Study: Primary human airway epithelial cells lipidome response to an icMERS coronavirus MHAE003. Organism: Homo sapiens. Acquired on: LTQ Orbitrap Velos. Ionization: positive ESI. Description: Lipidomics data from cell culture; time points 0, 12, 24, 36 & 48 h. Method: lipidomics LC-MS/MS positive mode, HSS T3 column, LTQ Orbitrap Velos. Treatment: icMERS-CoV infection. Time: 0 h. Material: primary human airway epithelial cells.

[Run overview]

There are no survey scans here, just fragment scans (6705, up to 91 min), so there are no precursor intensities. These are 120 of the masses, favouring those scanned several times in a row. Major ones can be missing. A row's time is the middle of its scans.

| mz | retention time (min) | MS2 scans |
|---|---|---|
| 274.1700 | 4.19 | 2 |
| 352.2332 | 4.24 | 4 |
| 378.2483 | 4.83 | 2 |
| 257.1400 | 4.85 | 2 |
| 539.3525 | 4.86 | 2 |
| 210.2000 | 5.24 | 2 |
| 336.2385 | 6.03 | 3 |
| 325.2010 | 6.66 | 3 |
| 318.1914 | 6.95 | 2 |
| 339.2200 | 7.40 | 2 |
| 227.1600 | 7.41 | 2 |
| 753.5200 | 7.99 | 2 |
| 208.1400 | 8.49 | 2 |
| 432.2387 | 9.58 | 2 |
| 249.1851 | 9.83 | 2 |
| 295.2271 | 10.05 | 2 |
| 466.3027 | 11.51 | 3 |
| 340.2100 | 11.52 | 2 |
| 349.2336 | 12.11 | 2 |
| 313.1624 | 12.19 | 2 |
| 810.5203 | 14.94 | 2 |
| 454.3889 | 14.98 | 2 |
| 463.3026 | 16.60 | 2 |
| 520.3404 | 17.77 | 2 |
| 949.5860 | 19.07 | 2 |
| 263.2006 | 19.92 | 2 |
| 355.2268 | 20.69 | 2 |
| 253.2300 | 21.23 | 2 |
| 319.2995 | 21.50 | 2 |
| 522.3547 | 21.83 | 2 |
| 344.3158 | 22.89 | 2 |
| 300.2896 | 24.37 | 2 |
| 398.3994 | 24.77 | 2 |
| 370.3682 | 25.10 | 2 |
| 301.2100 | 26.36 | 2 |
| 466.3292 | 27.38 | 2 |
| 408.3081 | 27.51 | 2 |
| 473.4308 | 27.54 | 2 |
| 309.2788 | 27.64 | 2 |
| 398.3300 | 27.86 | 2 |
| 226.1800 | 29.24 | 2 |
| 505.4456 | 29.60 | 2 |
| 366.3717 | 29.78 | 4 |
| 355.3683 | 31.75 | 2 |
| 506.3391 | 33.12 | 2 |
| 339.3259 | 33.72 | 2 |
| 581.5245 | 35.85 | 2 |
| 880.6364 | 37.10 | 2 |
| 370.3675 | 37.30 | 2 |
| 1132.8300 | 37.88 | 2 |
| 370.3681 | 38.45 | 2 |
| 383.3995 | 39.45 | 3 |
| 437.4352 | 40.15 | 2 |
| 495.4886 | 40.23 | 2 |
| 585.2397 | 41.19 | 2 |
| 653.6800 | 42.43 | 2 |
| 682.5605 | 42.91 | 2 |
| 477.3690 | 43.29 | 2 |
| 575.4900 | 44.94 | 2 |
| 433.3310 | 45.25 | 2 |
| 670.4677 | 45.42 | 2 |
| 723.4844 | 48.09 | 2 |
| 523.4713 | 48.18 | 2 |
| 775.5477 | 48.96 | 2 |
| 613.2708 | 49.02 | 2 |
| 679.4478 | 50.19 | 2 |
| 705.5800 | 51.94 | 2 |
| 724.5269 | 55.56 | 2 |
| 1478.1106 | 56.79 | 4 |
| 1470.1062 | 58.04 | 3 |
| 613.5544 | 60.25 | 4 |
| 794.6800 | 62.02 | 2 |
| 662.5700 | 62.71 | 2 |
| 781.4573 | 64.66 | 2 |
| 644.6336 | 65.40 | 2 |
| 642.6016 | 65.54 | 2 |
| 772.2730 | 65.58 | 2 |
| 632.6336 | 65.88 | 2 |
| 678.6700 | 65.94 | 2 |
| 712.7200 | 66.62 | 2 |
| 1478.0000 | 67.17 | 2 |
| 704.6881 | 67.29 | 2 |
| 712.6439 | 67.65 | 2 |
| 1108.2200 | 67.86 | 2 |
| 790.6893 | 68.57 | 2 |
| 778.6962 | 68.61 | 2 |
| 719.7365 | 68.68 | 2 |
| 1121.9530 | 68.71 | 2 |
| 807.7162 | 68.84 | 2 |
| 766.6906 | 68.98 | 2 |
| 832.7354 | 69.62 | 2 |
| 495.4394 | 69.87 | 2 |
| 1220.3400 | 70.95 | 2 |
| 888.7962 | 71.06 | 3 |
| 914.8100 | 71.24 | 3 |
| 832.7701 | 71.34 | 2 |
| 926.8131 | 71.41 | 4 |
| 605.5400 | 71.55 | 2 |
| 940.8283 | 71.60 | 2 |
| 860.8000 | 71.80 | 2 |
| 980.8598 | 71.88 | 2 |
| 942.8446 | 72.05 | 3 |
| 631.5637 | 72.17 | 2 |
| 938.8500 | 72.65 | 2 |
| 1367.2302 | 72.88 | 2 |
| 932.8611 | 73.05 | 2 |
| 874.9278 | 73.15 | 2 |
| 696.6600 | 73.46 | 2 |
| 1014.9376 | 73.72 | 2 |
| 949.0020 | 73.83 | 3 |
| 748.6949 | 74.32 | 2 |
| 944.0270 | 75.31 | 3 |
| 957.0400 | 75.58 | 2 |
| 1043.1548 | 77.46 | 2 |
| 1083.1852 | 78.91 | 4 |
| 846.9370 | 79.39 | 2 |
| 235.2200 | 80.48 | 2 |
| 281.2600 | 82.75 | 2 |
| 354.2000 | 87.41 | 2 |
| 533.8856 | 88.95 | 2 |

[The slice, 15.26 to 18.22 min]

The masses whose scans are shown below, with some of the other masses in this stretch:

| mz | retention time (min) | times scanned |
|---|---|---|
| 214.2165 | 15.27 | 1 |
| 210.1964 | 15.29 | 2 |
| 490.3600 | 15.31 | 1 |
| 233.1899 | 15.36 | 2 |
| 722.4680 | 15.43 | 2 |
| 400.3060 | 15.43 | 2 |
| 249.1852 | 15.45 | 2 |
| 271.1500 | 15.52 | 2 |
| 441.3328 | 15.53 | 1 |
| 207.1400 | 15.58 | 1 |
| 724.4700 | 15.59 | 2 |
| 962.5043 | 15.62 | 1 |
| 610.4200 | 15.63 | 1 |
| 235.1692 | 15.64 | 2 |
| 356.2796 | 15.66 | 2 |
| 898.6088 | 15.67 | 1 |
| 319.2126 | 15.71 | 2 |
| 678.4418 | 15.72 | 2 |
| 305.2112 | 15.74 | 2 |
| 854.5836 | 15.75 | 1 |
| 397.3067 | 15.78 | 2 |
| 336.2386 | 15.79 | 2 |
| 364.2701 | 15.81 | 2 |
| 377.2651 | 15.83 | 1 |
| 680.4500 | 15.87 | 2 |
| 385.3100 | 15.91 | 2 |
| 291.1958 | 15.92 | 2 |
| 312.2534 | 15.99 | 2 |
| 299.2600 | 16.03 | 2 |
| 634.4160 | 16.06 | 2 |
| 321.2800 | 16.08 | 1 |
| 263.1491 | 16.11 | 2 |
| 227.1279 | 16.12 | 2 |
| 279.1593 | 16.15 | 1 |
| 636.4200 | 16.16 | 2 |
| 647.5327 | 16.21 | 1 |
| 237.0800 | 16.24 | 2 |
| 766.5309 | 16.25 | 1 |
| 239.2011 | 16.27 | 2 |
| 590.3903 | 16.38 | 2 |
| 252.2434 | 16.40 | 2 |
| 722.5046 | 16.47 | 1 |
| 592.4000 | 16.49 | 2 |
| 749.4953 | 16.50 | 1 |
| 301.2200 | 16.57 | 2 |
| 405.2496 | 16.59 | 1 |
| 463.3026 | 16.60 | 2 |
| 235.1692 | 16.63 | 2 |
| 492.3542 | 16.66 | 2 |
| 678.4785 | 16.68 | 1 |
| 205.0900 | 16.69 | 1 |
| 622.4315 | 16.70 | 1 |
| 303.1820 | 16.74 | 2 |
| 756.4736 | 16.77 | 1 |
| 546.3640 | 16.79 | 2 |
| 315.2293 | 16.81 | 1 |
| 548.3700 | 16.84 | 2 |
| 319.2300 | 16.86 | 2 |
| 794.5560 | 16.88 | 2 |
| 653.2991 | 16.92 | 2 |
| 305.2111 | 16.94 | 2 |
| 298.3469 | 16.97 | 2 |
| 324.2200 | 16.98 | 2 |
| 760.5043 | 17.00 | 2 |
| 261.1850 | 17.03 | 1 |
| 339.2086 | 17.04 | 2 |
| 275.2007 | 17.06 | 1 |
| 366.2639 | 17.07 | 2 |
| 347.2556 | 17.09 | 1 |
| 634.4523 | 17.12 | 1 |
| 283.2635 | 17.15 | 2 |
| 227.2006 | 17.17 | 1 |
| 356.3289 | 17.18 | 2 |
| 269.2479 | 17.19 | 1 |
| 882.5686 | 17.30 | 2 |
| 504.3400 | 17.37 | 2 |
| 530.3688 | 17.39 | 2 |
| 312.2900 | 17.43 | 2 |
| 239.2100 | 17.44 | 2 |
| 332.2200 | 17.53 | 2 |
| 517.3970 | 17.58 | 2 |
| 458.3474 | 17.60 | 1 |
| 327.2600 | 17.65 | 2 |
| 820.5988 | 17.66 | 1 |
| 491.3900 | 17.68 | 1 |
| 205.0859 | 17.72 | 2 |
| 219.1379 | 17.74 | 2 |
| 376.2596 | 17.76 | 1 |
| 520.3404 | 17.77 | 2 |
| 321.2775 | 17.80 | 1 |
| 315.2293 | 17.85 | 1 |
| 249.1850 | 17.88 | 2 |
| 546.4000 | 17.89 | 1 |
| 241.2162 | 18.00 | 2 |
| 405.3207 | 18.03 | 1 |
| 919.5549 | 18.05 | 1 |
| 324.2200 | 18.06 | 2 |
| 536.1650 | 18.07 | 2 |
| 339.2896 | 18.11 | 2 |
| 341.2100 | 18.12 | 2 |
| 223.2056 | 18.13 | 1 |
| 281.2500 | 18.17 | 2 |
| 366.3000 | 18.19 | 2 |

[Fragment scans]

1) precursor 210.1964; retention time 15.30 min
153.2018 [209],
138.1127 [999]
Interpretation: The ion is C12H24N3+. A better scan would help confirm this. Some main peaks are unassigned, so the spectrum may be mixed.

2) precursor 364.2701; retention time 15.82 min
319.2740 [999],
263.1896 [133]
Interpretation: Ranked ion formulas (unconfirmed): C18H38NO6+ 0.28. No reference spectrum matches.

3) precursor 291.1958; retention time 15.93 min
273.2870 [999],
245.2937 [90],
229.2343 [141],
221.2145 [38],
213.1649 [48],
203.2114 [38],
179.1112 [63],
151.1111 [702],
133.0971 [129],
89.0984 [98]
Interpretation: The ion is C18H27O3+. A better scan would help confirm this. Some main peaks are unassigned, so the spectrum may be mixed.

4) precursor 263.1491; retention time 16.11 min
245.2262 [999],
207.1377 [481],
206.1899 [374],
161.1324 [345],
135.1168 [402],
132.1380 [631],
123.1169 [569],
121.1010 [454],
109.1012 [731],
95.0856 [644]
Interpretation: Small ions: 132.1380 C7H18NO+, 123.1169 C9H15+, 109.1012 C8H13+, 95.0856 C7H11+. Formula: undetermined. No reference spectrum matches.

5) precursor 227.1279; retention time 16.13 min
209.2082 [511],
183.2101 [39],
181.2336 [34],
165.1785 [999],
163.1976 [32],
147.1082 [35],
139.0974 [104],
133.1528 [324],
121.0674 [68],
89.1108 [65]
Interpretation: The ion is C12H19O4+. A better scan would help confirm this. Some main peaks are unassigned, so the spectrum may be mixed.

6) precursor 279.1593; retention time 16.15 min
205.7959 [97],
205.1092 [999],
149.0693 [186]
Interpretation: Ion formula probably C16H23O4+. A better scan would help confirm this. Some main peaks are unassigned, so the spectrum may be mixed.

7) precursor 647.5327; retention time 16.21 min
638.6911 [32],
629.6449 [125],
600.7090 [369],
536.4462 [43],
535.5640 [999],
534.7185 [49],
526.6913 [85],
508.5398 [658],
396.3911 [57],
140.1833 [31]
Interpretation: Reads as inorganic or metal-containing ion.

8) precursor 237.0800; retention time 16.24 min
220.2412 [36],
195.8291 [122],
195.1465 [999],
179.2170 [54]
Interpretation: Ion formula probably C10H13N4OS+. A better scan would help confirm this. Some main peaks are unassigned, so the spectrum may be mixed.

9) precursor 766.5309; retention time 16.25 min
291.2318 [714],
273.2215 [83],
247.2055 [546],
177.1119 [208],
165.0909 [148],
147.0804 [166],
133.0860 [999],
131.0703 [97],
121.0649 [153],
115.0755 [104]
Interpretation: [M+NH4]+ of C39H72O13; a weak lead is CCCCCCCCCc1ccc(OCCOCCOCCOCCOCCOCCOCCOCCOCCOCCOCCOCCO)cc1 or something close to it. Likely class: Phenol ethers.
Peaks: 291.2318 = C19H31O2+; 273.2215 = C19H29O+; 247.2055 = C17H27O+; 177.1119 = C8H17O4+; 165.0909 = C10H13O2+; 147.0804 = C10H11O+; 133.0860 = C6H13O3+; 131.0703 = C6H11O3+; 121.0649 = C8H9O+; 115.0755 = C6H11O2+
Structure candidates for C39H72O13 [M+NH4]+, most likely first: CCCCCCCCCc1ccc(OCCOCCOCCOCCOCCOCCOCCOCCOCCOCCOCCOCCO)cc1 (36%); CCC(C)CCC(CC)c1ccc(OCCOCCOCCOCCOCCOCCOCCOCCOCCOCCOCCOCCO)cc1 (4%); CCCCCCC(C)(C)c1ccc(OCCOCCOCCOCCOCCOCCOCCOCCOCCOCCOCCOCCO)cc1 (3%); other (57%)

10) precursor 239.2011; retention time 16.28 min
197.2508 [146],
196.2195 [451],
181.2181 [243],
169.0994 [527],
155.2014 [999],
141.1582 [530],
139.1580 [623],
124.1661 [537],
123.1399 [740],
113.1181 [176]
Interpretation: Ion formula probably C15H27O2+. A better scan would help confirm this. Some main peaks are unassigned, so the spectrum may be mixed.

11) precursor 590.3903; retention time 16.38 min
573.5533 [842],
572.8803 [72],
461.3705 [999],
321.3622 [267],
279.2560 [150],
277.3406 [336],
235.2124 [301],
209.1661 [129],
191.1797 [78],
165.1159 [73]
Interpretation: The ion is C30H56NO10+. A better scan would help confirm this. Some main peaks are unassigned, so the spectrum may be mixed.

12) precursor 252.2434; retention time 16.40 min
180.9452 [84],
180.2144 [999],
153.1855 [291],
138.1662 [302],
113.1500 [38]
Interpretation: The ion is C15H30N3+. A better scan would help confirm this. Some main peaks are unassigned, so the spectrum may be mixed.

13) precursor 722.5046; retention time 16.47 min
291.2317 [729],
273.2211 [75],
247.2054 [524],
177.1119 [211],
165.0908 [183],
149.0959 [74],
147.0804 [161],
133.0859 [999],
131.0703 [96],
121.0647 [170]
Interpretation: [M+NH4]+ of C37H68O12; a weak lead is CCCCCCCCCc1ccc(OCCOCCOCCOCCOCCOCCOCCOCCOCCOCCOCCO)cc1 or something close to it. Likely class: Phenol ethers.
Peaks: 291.2317 = C19H31O2+; 273.2211 = C19H29O+; 247.2054 = C17H27O+; 177.1119 = C8H17O4+; 165.0908 = C10H13O2+; 149.0959 = C10H13O+; 147.0804 = C10H11O+; 133.0859 = C6H13O3+; 131.0703 = C6H11O3+; 121.0647 = C8H9O+
Structure candidates for C37H68O12 [M+NH4]+, most likely first: CCCCCCCCCc1ccc(OCCOCCOCCOCCOCCOCCOCCOCCOCCOCCOCCO)cc1 (39%); CCCCCCC(C)(C)c1ccc(OCCOCCOCCOCCOCCOCCOCCOCCOCCOCCOCCO)cc1 (5%); CCC(C)CCC(CC)c1ccc(OCCOCCOCCOCCOCCOCCOCCOCCOCCOCCOCCO)cc1 (5%); CCCCCC(C)(CC)c1ccc(OCCOCCOCCOCCOCCOCCOCCOCCOCCOCCOCCO)cc1 (4%); other (47%)

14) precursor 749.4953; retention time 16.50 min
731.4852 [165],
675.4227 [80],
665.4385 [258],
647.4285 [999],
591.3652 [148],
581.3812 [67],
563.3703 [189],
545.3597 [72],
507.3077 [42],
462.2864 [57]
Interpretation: Losses from the precursor: H2O to 731.4852. Ranked ion formulas (unconfirmed): C44H70NaO8+ 0.36; C41H69N2O10+ 0.15. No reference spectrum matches.

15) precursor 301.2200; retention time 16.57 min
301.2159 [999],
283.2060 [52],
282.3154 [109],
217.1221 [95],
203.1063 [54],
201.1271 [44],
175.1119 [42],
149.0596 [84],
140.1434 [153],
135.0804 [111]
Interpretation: Formula: undetermined. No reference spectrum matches.

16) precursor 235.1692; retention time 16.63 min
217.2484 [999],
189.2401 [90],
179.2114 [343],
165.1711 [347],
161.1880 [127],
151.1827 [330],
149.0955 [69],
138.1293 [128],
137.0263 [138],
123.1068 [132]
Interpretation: The ion is C15H23O2+. A better scan would help confirm this. Some main peaks are unassigned, so the spectrum may be mixed.

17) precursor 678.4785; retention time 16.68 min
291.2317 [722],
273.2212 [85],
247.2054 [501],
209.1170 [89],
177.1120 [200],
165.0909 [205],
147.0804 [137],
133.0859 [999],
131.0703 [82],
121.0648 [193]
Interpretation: [M+NH4]+ of C35H64O11; a weak lead is CCCCCCCCCc1ccc(OCCOCCOCCOCCOCCOCCOCCOCCOCCOCCO)cc1 or something close to it. Likely class: Phenol ethers.
Peaks: 291.2317 = C19H31O2+; 273.2212 = C19H29O+; 247.2054 = C17H27O+; 209.1170 = C12H17O3+; 177.1120 = C8H17O4+; 165.0909 = C10H13O2+; 147.0804 = C10H11O+; 133.0859 = C6H13O3+; 131.0703 = C6H11O3+; 121.0648 = C8H9O+
Structure candidates for C35H64O11 [M+NH4]+, most likely first: CCCCCCCCCc1ccc(OCCOCCOCCOCCOCCOCCOCCOCCOCCOCCO)cc1 (34%); CC(C)CC(C)CC(C)c1ccc(OCCOCCOCCOCCOCCOCCOCCOCCOCCOCCO)cc1 (6%); CCC(C)CCC(CC)c1ccc(OCCOCCOCCOCCOCCOCCOCCOCCOCCOCCO)cc1 (6%); CCCCCCC(C)(C)c1ccc(OCCOCCOCCOCCOCCOCCOCCOCCOCCOCCO)cc1 (4%); CC(C)CCCCCCc1ccc(OCCOCCOCCOCCOCCOCCOCCOCCOCCOCCO)cc1 (3%); other (47%)

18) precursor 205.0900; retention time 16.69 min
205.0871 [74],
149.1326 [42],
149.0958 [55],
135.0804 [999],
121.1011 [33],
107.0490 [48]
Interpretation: Ranked ion formulas (unconfirmed): C9H17O3S+ 0.10. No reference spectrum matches.

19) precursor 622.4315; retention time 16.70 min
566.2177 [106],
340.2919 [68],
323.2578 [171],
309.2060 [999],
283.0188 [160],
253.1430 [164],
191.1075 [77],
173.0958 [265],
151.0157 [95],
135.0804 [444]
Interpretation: Ion C35H60NO8+, likely [M+NH4]+ of C35H56O8; structure open. Likely class: Benzene and substituted derivatives.
Peaks: 323.2578 = C20H35O3+; 309.2060 = C18H29O4+; 253.1430 = C14H21O4+; 191.1075 = C12H15O2+; 173.0958 = C12H13O+; 135.0804 = C9H11O+

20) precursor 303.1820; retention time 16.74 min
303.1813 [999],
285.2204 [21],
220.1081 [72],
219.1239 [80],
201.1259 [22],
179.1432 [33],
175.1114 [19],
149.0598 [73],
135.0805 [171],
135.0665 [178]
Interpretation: Ranked ion formulas (unconfirmed): C16H23N4O2+ 0.17; C15H27O6+ 0.11. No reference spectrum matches.

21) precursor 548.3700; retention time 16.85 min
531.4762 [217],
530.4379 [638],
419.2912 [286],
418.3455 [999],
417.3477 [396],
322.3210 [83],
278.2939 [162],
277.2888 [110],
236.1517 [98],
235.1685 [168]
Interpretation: Ion formula probably C28H55NO7P+. A better scan would help confirm this.
Peaks: 419.2912 = C22H44O5P+ (C6H11NO2 lost); 418.3455 = C23H49NO3P+ (C5H6O4 lost); 417.3477 = C24H50O3P+ (C4H5NO4 lost); 277.2888 = C20H37+; 235.1685 = C15H23O2+

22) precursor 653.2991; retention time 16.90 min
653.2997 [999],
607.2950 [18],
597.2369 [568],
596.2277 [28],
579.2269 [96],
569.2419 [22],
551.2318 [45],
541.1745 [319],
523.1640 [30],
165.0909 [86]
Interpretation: Losses from the precursor: C4H8 to 597.2369. Ranked ion formulas (unconfirmed): C29H49O16+ 0.83. If right, neutral C29H48O16, [M+H]+. Under C29H49O16+: peaks explained: 597.2369 C25H41O16+, 579.2269 C25H39O15+, 551.2318 C24H39O14+, 541.1745 C21H33O16+, 523.1640 C21H31O15+, 165.0909 C10H13O2+. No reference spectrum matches.

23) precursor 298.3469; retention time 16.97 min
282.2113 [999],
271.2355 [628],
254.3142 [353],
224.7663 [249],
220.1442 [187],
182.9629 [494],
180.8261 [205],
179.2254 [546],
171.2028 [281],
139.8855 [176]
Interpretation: Ion formula probably C20H44N+. Some main peaks are unassigned, so the spectrum may be mixed.

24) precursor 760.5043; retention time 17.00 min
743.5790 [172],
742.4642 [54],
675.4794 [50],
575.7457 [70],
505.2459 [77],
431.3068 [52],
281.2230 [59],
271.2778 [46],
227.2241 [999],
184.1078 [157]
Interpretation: The ion is C36H74NO15+. A better scan would help confirm this.
Peaks: 505.2459 = C20H41O14+

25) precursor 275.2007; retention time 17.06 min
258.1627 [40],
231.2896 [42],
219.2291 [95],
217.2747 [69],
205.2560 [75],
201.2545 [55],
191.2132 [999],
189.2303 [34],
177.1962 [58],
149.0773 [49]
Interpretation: Ion formula probably C18H27O2+. A better scan would help confirm this. Some main peaks are unassigned, so the spectrum may be mixed.

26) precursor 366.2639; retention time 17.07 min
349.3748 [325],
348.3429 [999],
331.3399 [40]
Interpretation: Ion formula probably C21H36NO4+. A better scan would help confirm this. Some main peaks are unassigned, so the spectrum may be mixed.

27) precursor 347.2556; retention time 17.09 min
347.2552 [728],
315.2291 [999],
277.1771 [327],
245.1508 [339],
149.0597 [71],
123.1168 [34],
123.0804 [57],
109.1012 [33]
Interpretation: Losses from the precursor: CH4O to 315.2291. Ranked ion formulas (unconfirmed): C20H36NaO3+ 0.16; C17H35N2O5+ 0.11. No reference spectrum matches.

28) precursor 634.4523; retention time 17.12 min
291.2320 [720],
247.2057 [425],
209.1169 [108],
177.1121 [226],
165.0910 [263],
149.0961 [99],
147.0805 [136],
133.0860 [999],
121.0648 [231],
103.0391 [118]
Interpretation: Tentatively Nonoxynol-9, CCCCCCCCCc1ccc(OCCOCCOCCOCCOCCOCCOCCOCCOCCO)cc1 (C33H60O10, [M+NH4]+). Likely class: Phenol ethers.
Peaks: 291.2320 = C19H31O2+; 247.2057 = C17H27O+; 209.1169 = C12H17O3+; 177.1121 = C8H17O4+; 165.0910 = C10H13O2+; 149.0961 = C10H13O+; 147.0805 = C10H11O+; 133.0860 = C6H13O3+; 121.0648 = C8H9O+; 103.0391 = C4H7O3+
Structure candidates for C33H60O10 [M+NH4]+, most likely first: Nonoxynol-9, CCCCCCCCCc1ccc(OCCOCCOCCOCCOCCOCCOCCOCCOCCO)cc1 (65%); CCC(C)CC(C)(CC)c1ccc(OCCOCCOCCOCCOCCOCCOCCOCCOCCO)cc1 (6%); CCC(C)CCC(CC)c1ccc(OCCOCCOCCOCCOCCOCCOCCOCCOCCO)cc1 (5%); CCCCCCC(C)(C)c1ccc(OCCOCCOCCOCCOCCOCCOCCOCCOCCO)cc1 (4%); other (20%)

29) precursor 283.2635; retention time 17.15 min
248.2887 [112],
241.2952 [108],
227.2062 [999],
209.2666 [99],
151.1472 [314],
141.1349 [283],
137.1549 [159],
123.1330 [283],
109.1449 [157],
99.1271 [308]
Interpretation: The ion is C18H35O2+. A better scan would help confirm this. Some main peaks are unassigned, so the spectrum may be mixed.

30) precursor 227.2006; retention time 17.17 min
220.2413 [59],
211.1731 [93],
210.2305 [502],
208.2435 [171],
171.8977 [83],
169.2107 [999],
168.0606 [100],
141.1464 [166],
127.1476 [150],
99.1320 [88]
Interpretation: Ion formula probably C14H27O2+. A better scan would help confirm this. Some main peaks are unassigned, so the spectrum may be mixed.

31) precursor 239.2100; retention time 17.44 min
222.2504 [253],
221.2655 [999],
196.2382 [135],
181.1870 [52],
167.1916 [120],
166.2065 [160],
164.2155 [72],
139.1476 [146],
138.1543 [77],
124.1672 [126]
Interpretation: The ion is C14H27N2O+. A better scan would help confirm this. Some main peaks are unassigned, so the spectrum may be mixed.

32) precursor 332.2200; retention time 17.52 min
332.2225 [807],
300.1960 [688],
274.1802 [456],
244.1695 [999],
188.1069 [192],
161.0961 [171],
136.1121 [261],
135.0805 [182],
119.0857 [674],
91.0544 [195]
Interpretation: Ion formula probably C20H30NO3+.
Peaks: 332.2225 = C20H30NO3+ precursor; 300.1960 = C19H26NO2+ (CH4O lost); 274.1802 = C17H24NO2+ (C3H6O lost); 244.1695 = C16H22NO+ (C4H8O2 lost); 188.1069 = C12H14NO+ (C8H16O2 lost); 161.0961 = C11H13O+ (C9H17NO2 lost); 136.1121 = C9H14N+ (C11H16O3 lost); 135.0805 = C9H11O+ (C11H19NO2 lost); 119.0857 = C9H11+; 91.0544 = C7H7+

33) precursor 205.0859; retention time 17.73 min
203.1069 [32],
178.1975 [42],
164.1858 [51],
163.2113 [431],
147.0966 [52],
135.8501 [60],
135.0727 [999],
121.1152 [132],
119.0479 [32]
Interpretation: Ion formula probably C12H13O3+. A better scan would help confirm this. Some main peaks are unassigned, so the spectrum may be mixed.

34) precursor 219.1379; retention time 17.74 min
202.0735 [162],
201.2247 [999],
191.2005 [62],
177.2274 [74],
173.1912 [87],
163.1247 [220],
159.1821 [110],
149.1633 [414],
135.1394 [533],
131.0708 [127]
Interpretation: Ion formula probably C14H19O2+. A better scan would help confirm this. Some main peaks are unassigned, so the spectrum may be mixed.

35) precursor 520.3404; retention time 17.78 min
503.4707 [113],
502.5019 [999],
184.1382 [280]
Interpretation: The ion is C26H51NO7P+. A better scan would help confirm this. Some main peaks are unassigned, so the spectrum may be mixed.

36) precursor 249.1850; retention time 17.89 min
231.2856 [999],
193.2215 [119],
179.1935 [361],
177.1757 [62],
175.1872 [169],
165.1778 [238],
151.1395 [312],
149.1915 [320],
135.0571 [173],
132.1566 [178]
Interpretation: The ion is C16H25O2+. A better scan would help confirm this. Some main peaks are unassigned, so the spectrum may be mixed.

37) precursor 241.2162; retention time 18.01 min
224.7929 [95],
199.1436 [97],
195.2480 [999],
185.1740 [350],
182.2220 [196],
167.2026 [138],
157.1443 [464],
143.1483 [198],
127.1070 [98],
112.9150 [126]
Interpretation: The ion is C15H29O2+. A better scan would help confirm this. Some main peaks are unassigned, so the spectrum may be mixed.

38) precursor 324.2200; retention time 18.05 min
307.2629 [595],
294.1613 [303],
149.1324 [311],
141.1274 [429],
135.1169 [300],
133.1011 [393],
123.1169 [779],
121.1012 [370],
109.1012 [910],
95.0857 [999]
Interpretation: Small ions: 149.1324 C11H17+, 135.1169 C10H15+, 133.1011 C10H13+, 123.1169 C9H15+, 121.1012 C9H13+, 109.1012 C8H13+, 95.0857 C7H11+. Ranked ion formulas (unconfirmed): C15H34NO4S+ 0.11. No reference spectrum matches.

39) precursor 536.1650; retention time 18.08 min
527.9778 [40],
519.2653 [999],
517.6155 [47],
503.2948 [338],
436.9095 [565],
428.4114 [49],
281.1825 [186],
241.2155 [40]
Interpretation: Reads as siloxane background ion. A better scan would help confirm this.

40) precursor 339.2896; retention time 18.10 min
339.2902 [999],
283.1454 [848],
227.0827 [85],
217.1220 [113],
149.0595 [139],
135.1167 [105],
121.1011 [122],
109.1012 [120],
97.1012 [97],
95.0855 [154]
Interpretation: Ion formula probably C21H39O3+.

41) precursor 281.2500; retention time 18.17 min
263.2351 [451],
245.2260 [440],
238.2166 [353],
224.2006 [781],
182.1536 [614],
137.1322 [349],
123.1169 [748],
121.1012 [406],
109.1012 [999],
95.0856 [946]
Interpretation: Formula: undetermined. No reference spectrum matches.

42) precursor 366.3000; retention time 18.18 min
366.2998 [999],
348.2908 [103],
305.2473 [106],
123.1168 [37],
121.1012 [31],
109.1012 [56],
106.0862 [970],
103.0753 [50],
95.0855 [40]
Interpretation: Tentatively the lipid FA 18:3 amide of diethanolamine (C22H39NO3, [M+H]+).
Peaks: 366.2998 = C22H40NO3+ precursor; 348.2908 = C22H38NO2+ (H2O lost); 305.2473 = C20H33O2+ (C2H7NO lost); 109.1012 = C8H13+; 106.0862 = C4H12NO2+; 103.0753 = C5H11O2+; 95.0855 = C7H11+

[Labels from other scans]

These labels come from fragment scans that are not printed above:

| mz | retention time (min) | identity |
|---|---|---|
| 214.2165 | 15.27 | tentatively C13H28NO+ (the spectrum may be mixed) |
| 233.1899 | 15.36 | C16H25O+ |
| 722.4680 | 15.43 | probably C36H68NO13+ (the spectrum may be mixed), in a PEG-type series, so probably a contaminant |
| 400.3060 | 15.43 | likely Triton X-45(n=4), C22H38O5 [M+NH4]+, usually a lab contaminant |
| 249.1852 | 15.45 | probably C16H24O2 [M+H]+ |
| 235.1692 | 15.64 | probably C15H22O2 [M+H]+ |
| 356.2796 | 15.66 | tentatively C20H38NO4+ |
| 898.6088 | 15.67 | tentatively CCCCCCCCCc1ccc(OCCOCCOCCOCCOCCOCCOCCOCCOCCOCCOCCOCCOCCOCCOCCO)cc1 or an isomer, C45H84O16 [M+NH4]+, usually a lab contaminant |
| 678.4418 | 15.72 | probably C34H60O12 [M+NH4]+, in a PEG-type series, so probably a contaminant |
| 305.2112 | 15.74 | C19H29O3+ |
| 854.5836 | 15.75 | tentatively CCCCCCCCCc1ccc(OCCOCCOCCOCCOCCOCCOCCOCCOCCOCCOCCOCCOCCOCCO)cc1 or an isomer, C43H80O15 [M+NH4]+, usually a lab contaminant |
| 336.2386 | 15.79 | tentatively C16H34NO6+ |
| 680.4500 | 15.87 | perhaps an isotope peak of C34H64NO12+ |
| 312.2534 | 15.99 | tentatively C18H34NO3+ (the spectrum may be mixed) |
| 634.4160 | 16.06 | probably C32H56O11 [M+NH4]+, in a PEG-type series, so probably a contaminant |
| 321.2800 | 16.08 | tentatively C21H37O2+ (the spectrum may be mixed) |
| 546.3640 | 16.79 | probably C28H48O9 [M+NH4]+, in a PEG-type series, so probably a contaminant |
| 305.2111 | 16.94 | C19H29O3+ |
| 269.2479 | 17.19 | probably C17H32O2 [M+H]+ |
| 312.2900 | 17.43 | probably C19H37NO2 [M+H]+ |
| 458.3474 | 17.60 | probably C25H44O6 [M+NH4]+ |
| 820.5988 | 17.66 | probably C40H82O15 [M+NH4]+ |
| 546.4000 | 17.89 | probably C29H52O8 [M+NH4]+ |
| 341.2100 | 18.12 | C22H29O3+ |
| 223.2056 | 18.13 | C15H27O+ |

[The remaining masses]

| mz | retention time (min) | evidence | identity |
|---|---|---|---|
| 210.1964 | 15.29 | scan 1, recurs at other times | probably C12H24N3+ (the spectrum may be mixed) (perhaps background, or a peak's tail) |
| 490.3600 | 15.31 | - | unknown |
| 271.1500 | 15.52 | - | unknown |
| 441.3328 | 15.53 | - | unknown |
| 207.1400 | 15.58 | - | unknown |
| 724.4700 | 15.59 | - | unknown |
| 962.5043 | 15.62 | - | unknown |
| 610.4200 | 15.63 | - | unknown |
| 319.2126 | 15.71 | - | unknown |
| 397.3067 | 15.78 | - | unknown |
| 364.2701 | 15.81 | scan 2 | unknown |
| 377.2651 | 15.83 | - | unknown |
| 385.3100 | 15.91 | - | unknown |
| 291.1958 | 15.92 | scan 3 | probably C18H27O3+ (the spectrum may be mixed) |
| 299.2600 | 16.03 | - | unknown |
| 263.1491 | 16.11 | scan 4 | unknown |
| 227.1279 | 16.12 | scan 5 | probably C12H19O4+ (the spectrum may be mixed) |
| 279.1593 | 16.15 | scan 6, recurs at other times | tentatively C16H23O4+ (the spectrum may be mixed) (perhaps background, or a peak's tail) |
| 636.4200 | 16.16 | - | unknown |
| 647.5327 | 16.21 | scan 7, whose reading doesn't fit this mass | unknown |
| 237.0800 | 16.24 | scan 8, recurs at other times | tentatively C10H13N4OS+ (the spectrum may be mixed) (perhaps background, or a peak's tail) |
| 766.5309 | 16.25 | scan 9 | tentatively CCCCCCCCCc1ccc(OCCOCCOCCOCCOCCOCCOCCOCCOCCOCCOCCOCCO)cc1 or an isomer, C39H72O13 [M+NH4]+, usually a lab contaminant |
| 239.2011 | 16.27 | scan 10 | tentatively C15H27O2+ (the spectrum may be mixed) |
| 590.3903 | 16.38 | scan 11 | probably C30H56NO10+ (the spectrum may be mixed), in a PEG-type series, so probably a contaminant |
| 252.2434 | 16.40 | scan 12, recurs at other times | probably C15H30N3+ (the spectrum may be mixed) (perhaps background, or a peak's tail) |
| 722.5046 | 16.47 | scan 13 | tentatively CCCCCCCCCc1ccc(OCCOCCOCCOCCOCCOCCOCCOCCOCCOCCOCCO)cc1 or an isomer, C37H68O12 [M+NH4]+, usually a lab contaminant |
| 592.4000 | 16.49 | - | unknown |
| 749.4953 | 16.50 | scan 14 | unknown |
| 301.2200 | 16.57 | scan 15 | unknown |
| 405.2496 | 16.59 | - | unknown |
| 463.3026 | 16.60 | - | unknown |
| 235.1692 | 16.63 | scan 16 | probably C15H23O2+ (the spectrum may be mixed) |
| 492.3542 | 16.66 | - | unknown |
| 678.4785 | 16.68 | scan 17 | tentatively CCCCCCCCCc1ccc(OCCOCCOCCOCCOCCOCCOCCOCCOCCOCCO)cc1 or an isomer, C35H64O11 [M+NH4]+, usually a lab contaminant |
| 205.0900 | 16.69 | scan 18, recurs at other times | unknown (perhaps background, or a peak's tail) |
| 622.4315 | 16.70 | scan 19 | probably C35H56O8 [M+NH4]+ |
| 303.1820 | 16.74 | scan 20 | unknown |
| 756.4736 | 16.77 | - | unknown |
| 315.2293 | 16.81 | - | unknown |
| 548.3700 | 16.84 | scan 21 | tentatively C28H55NO7P+ |
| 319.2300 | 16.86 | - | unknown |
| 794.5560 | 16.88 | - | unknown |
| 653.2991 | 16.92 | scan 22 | unknown |
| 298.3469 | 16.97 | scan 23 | tentatively C20H44N+ (the spectrum may be mixed) |
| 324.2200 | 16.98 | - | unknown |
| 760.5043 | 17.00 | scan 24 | probably C36H74NO15+ |
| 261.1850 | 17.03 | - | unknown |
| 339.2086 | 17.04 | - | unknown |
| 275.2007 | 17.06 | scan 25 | tentatively C18H27O2+ (the spectrum may be mixed) |
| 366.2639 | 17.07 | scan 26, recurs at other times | tentatively C21H36NO4+ (the spectrum may be mixed) (perhaps background, or a peak's tail) |
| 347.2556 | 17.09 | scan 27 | unknown |
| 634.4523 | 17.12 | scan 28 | tentatively Nonoxynol-9, C33H60O10 [M+NH4]+, usually a lab contaminant |
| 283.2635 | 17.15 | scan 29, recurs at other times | probably C18H35O2+ (the spectrum may be mixed) (perhaps background, or a peak's tail) |
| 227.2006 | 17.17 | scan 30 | tentatively C14H27O2+ (the spectrum may be mixed) |
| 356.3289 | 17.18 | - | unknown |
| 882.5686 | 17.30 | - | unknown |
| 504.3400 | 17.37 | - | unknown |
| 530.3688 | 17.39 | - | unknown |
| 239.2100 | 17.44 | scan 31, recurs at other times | probably C14H27N2O+ (the spectrum may be mixed) (perhaps background, or a peak's tail) |
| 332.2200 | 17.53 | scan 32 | tentatively C20H30NO3+ |
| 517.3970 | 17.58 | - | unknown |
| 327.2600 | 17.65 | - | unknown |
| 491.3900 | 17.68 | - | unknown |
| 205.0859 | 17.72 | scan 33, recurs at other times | tentatively C12H13O3+ (the spectrum may be mixed) (perhaps background, or a peak's tail) |
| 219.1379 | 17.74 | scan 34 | tentatively C14H19O2+ (the spectrum may be mixed) |
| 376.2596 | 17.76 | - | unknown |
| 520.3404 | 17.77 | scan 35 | probably C26H51NO7P+ (the spectrum may be mixed) |
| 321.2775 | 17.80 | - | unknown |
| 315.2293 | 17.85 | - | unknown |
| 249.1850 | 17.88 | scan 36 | probably C16H25O2+ (the spectrum may be mixed) |
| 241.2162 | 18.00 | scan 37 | probably C15H29O2+ (the spectrum may be mixed) |
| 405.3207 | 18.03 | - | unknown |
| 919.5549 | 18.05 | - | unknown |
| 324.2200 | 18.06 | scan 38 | unknown |
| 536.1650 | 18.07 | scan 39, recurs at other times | probably a siloxane background ion (perhaps background, or a peak's tail) |
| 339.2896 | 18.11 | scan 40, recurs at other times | tentatively C21H39O3+ (perhaps background, or a peak's tail) |
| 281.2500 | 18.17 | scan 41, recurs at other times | unknown (perhaps background, or a peak's tail) |
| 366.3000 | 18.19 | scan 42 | tentatively FA 18:3 amide of diethanolamine, C22H39NO3 [M+H]+, usually a lab contaminant |